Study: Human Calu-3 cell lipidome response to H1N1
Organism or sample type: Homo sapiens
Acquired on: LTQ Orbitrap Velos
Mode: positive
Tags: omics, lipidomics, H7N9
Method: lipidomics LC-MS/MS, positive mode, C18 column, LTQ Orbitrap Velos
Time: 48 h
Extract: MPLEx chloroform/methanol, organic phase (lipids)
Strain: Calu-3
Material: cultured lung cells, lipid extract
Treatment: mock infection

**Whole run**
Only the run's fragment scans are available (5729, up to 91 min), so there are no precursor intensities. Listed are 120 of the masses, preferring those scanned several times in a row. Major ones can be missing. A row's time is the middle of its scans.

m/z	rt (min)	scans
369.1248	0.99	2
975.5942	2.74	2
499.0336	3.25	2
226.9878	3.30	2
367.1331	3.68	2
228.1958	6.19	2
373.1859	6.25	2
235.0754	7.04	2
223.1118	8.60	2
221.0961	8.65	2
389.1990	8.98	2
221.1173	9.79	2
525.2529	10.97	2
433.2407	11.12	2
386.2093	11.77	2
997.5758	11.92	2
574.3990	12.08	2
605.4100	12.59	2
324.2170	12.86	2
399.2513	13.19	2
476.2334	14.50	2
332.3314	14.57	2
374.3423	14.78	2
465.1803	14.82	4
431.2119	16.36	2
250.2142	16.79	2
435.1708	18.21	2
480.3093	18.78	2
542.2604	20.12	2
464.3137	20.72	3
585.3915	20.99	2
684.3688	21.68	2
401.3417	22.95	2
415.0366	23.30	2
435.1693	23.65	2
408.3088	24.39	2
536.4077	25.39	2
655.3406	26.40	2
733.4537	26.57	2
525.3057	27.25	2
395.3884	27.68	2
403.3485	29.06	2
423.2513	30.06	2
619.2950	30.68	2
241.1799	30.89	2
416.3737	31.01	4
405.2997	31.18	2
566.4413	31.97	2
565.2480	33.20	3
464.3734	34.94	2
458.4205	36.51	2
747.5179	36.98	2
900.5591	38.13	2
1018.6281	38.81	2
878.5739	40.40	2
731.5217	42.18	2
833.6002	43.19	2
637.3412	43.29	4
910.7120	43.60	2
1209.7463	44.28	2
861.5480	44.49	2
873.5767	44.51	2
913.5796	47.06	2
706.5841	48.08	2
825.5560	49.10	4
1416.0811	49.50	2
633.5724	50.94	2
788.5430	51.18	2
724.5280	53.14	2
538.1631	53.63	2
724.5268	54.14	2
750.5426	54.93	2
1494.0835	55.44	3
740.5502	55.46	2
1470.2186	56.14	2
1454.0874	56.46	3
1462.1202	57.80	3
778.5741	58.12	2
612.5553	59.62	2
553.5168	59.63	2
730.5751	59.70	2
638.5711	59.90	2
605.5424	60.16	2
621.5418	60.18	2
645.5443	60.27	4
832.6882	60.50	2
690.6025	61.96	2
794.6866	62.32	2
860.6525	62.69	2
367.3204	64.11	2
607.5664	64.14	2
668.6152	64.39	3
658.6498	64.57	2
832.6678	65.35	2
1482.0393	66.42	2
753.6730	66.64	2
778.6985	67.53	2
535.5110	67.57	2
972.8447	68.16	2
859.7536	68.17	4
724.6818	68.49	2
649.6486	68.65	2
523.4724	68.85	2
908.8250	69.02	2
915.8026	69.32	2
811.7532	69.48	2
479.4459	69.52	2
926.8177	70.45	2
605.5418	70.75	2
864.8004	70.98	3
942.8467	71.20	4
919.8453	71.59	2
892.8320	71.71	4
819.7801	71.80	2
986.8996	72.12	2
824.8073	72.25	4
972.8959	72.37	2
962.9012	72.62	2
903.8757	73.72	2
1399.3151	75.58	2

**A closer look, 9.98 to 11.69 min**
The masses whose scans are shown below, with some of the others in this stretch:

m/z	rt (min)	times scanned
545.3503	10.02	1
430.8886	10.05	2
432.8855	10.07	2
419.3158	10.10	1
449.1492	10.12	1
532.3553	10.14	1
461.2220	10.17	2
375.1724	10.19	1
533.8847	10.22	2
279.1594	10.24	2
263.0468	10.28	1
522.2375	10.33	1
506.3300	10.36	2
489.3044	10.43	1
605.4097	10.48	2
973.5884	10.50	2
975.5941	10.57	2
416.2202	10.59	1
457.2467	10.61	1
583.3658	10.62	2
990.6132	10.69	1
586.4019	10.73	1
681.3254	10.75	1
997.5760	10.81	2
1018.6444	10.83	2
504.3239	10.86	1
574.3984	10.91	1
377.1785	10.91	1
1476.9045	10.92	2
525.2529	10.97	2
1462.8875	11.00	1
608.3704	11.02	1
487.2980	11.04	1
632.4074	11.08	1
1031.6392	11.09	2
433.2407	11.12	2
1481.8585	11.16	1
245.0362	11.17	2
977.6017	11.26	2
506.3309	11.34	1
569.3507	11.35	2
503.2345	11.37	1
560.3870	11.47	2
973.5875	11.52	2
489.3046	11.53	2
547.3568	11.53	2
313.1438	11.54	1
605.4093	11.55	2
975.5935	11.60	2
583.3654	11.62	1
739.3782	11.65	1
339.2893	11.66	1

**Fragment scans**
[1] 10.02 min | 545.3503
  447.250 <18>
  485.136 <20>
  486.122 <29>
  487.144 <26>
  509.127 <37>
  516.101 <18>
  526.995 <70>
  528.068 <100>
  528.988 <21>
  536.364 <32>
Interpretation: Ion formula probably C31H50N2O4P+. This ion alone may not settle the call. Some main peaks are unassigned, so the spectrum may be mixed.

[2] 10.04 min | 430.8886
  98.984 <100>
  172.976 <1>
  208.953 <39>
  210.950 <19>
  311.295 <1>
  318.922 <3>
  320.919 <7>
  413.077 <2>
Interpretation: Likely inorganic or metal-containing ion.

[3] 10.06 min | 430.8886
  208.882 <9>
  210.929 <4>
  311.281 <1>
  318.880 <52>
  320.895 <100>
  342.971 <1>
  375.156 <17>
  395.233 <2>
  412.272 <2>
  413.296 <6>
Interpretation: Likely inorganic or metal-containing ion. This scan alone may not settle the call.

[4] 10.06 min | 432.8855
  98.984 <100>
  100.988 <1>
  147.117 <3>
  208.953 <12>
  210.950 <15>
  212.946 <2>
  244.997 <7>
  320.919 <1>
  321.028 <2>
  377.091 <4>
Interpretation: Likely inorganic or metal-containing ion.

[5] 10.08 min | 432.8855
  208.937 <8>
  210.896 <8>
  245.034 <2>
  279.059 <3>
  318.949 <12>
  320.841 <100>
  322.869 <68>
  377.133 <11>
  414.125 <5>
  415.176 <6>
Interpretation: Likely inorganic or metal-containing ion.

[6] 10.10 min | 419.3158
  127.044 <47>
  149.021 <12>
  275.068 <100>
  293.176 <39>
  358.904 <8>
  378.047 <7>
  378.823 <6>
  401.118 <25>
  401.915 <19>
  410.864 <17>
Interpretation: Ion formula probably C26H43O4+. Some main peaks are unassigned, so the spectrum may be mixed.

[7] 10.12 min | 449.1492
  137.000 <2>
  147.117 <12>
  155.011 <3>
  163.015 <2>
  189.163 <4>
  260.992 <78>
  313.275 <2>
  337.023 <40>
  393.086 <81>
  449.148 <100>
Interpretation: Losses from the precursor: C4H8 to 393.086. Low-mass fragments fit 147.117 C11H15+. No confident formula. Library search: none.

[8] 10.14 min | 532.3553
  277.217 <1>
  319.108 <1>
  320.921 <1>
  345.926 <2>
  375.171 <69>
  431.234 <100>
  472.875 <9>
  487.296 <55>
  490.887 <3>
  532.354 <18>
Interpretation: Losses from the precursor: C2H7N to 487.296. Candidate ion formulas, none certain: C31H51NO4P+ 0.76. Top candidate: [M+H]+ of C31H50NO4P. Assuming C31H51NO4P+: assigned product ions: 487.296 C29H44O4P+, 431.234 C25H36O4P+, 375.171 C21H28O4P+. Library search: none.

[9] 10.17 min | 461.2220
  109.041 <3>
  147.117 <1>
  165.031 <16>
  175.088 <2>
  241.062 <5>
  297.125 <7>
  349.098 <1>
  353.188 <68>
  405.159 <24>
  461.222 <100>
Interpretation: Losses from the precursor: C4H8 to 405.159. Candidate ion formulas, none certain: C22H39O6P2+ 0.38. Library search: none.

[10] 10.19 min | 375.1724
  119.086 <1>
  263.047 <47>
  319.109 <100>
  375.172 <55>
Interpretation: Ion formula probably C21H28O4P+.
Assigned peaks:
  m/z 375.172 C21H28O4P+ precursor
  m/z 319.109 C17H20O4P+ loss of C4H8
  m/z 263.047 C13H12O4P+

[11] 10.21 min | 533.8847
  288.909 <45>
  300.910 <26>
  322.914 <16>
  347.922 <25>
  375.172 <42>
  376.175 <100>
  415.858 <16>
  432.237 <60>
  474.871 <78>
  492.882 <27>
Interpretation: Likely inorganic or metal-containing ion.

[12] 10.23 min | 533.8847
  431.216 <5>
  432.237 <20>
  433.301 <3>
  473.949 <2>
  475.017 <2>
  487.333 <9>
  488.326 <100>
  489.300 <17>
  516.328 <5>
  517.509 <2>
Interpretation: Likely inorganic or metal-containing ion. This scan alone may not settle the call.

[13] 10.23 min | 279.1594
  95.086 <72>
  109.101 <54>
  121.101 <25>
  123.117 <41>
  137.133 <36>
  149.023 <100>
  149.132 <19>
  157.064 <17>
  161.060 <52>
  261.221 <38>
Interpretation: Likely formula C16H22O4 ([M+H]+, ion C16H23O4+). Class: Benzene and substituted derivatives.
Assigned peaks:
  m/z 161.060 C10H9O2+
  m/z 149.132 C11H17+
  m/z 149.023 C8H5O3+
  m/z 137.133 C10H17+
  m/z 123.117 C9H15+
  m/z 121.101 C9H13+
  m/z 109.101 C8H13+
  m/z 95.086 C7H11+

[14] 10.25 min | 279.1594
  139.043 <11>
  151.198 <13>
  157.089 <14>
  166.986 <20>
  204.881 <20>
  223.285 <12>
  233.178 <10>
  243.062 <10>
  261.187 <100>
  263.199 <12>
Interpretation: Composition C16H23O4+; not identified further. This scan alone may not settle the call. Some main peaks are unassigned, so the spectrum may be mixed.

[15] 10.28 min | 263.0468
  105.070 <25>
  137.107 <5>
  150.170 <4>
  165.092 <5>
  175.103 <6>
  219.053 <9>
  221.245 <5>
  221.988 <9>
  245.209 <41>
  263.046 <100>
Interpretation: Low-mass fragments fit 105.070 C8H9+. No confident formula. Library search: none.

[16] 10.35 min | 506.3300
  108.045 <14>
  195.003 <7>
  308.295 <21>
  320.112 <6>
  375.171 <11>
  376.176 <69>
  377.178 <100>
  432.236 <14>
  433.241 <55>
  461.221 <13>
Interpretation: Low-mass fragments fit 108.045 C6H6NO+. No confident formula. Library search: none.

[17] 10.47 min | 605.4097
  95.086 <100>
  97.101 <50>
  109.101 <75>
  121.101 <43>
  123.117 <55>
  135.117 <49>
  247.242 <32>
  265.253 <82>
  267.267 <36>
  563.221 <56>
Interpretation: Low-mass fragments fit 135.117 C10H15+, 123.117 C9H15+, 121.101 C9H13+, 109.101 C8H13+, 97.101 C7H13+, 95.086 C7H11+. Candidate ion formulas, none certain: C41H53N2O2+ 0.10. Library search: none.

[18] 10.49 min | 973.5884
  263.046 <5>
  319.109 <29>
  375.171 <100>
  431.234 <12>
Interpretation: Ion formula probably C58H87O8P2+.
Assigned peaks:
  m/z 375.171 C21H28O4P+
  m/z 319.109 C17H20O4P+
  m/z 263.046 C13H12O4P+

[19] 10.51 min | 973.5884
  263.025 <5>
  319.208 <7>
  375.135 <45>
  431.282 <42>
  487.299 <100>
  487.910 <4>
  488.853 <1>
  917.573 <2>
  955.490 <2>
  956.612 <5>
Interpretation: Ion formula probably C58H87O8P2+. This scan alone may not settle the call.
Assigned peaks:
  m/z 487.299 C36H39O+
  m/z 431.282 C23H45O3P2+

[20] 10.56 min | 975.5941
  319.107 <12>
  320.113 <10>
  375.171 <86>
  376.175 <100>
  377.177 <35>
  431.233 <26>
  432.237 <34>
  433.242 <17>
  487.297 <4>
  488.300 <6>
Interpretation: Ion formula probably C58H87O8P2+. The selected precursor is its M+2 isotope peak.

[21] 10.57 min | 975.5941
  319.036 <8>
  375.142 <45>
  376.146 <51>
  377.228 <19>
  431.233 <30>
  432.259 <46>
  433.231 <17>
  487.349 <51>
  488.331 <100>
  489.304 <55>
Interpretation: Ion formula probably C58H87O8P2+. The selected precursor is its M+2 isotope peak.

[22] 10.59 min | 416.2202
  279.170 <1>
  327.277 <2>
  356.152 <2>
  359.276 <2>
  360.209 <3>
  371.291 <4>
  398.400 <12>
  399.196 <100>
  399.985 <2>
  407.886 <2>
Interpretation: Candidate ion formulas, none certain: C19H34N3O5S+ 0.43; C27H30NO3+ 0.22. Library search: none.

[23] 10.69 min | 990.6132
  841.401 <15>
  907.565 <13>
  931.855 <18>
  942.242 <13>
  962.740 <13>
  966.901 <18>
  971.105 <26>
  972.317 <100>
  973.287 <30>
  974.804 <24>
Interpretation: Ion formula probably C58H90NO8P2+. This ion alone may not settle the call. Some main peaks are unassigned, so the spectrum may be mixed.

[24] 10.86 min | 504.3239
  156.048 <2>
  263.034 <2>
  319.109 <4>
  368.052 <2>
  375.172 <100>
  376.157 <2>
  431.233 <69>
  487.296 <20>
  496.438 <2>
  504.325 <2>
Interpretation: Ion formula probably C29H47NO4P+.
Candidates for C29H43O4P [M+NH4]+, with the chance of each:
  CC(C)(C)c1cc2c(c(C(C)(C)C)c1)OP(=O)(O)Oc1c(cc(C(C)(C)C)cc1C(C)(C)C)C2, p=0.29
  something else, p=0.71
Assigned peaks:
  m/z 504.325 C29H47NO4P+ precursor
  m/z 487.296 C29H44O4P+ loss of NH3
  m/z 431.233 C25H36O4P+ loss of C4H11N
  m/z 375.172 C21H28O4P+
  m/z 319.109 C17H20O4P+

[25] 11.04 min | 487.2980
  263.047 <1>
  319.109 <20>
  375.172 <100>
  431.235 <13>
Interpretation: Likely formula C29H43O4P ([M+H]+, ion C29H44O4P+). Class: Organic phosphoric acids and derivatives.
Candidates for C29H43O4P [M+H]+, with the chance of each:
  CC(C)(C)c1cc2c(c(C(C)(C)C)c1)OP(=O)(O)Oc1c(cc(C(C)(C)C)cc1C(C)(C)C)C2, p=0.48
  CC(C)(C)c1ccc2c(C(C)(C)C)c1Cc1c(C(C)(C)C)ccc(c1C(C)(C)C)OP(=O)(O)O2, p=0.04
  COP1(=O)Oc2c(cc(C(C)(C)C)cc2C(C)(C)C)-c2cc(C(C)(C)C)cc(C(C)(C)C)c2O1, p=0.04
  CC(C)(C)c1cc2c(c(C(C)(C)C)c1)Cc1c(cc(C(C)(C)C)cc1C(C)(C)C)OP(=O)(O)O2, p=0.04
  something else, p=0.40
Assigned peaks:
  m/z 431.235 C25H36O4P+ loss of C4H8
  m/z 375.172 C21H28O4P+
  m/z 319.109 C17H20O4P+

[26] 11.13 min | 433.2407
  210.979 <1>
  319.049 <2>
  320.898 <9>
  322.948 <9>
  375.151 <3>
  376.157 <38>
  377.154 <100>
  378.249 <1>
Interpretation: Ion formula probably C28H34ClN2+. Some main peaks are unassigned, so the spectrum may be mixed.

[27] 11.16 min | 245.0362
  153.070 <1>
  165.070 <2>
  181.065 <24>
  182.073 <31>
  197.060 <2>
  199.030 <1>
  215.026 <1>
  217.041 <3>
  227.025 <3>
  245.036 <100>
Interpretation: Ion formula probably C14H10ClO2+.
Assigned peaks:
  m/z 245.036 C14H10ClO2+ precursor
  m/z 227.025 C14H8ClO+ loss of H2O
  m/z 217.041 C13H10ClO+ loss of CO
  m/z 199.030 C13H8Cl+ loss of CH2O2
  m/z 197.060 C13H9O2+ loss of CHCl
  m/z 182.073 C13H10O+•
  m/z 181.065 C13H9O+ loss of CHClO
  m/z 165.070 C13H9+ loss of CHClO2
  m/z 153.070 C12H9+ loss of C2HClO2

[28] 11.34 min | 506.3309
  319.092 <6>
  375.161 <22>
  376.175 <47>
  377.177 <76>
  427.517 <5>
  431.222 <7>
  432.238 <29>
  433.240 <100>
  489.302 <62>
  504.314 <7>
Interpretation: Candidate ion formulas, none certain: C29H48NO4S+ 0.31. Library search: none.

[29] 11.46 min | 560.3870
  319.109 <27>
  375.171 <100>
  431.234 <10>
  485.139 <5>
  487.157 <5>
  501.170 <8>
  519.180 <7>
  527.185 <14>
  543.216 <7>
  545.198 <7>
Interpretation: Candidate ion formulas, none certain: C33H55NO4P+ 0.15. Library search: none.

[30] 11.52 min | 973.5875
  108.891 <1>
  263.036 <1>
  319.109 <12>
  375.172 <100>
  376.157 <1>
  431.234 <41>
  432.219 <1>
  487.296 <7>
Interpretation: Ion formula probably C58H87O8P2+.
Assigned peaks:
  m/z 375.172 C21H28O4P+
  m/z 319.109 C17H20O4P+

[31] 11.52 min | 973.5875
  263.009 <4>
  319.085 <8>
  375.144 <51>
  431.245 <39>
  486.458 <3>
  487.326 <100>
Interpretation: Ion formula probably C58H87O8P2+. This scan alone may not settle the call.

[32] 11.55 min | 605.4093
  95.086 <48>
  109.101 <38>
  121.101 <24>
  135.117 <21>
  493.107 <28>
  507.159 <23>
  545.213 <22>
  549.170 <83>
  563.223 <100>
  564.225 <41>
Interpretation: Low-mass fragments fit 135.117 C10H15+, 121.101 C9H13+, 109.101 C8H13+, 95.086 C7H11+. No confident formula. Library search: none.

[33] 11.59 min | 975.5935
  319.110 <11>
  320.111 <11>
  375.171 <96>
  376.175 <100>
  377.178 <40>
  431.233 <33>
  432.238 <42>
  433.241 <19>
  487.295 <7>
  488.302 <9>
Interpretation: Ion formula probably C58H87O8P2+. The selected precursor is its M+2 isotope peak.

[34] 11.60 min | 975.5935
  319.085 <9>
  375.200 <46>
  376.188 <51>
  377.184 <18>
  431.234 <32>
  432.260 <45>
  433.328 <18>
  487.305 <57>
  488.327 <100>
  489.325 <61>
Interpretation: Ion formula probably C58H87O8P2+. The selected precursor is its M+2 isotope peak.

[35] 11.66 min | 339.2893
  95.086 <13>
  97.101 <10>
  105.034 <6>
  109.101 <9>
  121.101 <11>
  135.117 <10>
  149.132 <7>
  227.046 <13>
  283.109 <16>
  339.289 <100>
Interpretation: Composition C21H39O3+; not identified further.
Assigned peaks:
  m/z 339.289 C21H39O3+ precursor
  m/z 149.132 C11H17+
  m/z 135.117 C10H15+
  m/z 121.101 C9H13+
  m/z 109.101 C8H13+
  m/z 105.034 C7H5O+
  m/z 97.101 C7H13+
  m/z 95.086 C7H11+

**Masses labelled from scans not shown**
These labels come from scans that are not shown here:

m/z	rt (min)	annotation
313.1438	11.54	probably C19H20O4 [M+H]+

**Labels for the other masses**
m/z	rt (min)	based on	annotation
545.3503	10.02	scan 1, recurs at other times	tentatively C31H50N2O4P+ (the spectrum may be mixed) (perhaps background, or a peak's tail)
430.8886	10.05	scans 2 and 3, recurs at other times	probably an inorganic or metal-containing ion (perhaps background, or a peak's tail)
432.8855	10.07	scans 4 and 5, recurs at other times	probably an inorganic or metal-containing ion (perhaps background, or a peak's tail)
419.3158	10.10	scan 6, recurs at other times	tentatively C26H43O4+ (the spectrum may be mixed) (perhaps background, or a peak's tail)
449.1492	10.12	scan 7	unlabelled
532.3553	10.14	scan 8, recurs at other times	unlabelled (perhaps background, or a peak's tail)
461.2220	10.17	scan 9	unlabelled
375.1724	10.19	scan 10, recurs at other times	tentatively C21H28O4P+ (perhaps background, or a peak's tail)
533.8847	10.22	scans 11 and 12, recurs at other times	probably an inorganic or metal-containing ion (perhaps background, or a peak's tail)
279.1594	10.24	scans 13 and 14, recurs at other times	probably C16H22O4 [M+H]+ (perhaps background, or a peak's tail)
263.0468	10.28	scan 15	unlabelled
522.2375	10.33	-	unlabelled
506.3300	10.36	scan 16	unlabelled
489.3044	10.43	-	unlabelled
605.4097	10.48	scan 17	unlabelled
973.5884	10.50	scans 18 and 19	tentatively C58H87O8P2+
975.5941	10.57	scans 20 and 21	perhaps an isotope peak of C58H87O8P2+
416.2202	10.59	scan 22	unlabelled
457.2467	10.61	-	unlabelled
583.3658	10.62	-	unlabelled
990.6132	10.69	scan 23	tentatively C58H90NO8P2+ (the spectrum may be mixed)
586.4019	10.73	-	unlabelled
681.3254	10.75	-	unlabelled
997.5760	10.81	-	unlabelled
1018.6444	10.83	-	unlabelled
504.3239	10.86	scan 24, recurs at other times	tentatively C29H47NO4P+ (perhaps background, or a peak's tail)
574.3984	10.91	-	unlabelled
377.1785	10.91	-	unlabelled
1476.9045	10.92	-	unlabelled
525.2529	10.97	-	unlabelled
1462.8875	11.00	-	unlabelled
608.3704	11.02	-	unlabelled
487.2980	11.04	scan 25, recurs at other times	probably C29H43O4P [M+H]+ (perhaps background, or a peak's tail)
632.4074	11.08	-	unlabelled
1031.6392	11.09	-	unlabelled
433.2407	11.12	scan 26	tentatively C28H34ClN2+ (the spectrum may be mixed)
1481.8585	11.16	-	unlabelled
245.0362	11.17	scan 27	tentatively C14H10ClO2+
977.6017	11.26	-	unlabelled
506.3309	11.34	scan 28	unlabelled
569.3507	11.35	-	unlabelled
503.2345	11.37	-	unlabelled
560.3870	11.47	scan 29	unlabelled
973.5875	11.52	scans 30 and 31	tentatively C58H87O8P2+
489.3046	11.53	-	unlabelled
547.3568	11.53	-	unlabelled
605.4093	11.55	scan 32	unlabelled
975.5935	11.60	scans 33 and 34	perhaps an isotope peak of C58H87O8P2+
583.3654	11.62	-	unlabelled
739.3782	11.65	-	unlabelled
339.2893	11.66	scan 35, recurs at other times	C21H39O3+ (perhaps background, or a peak's tail)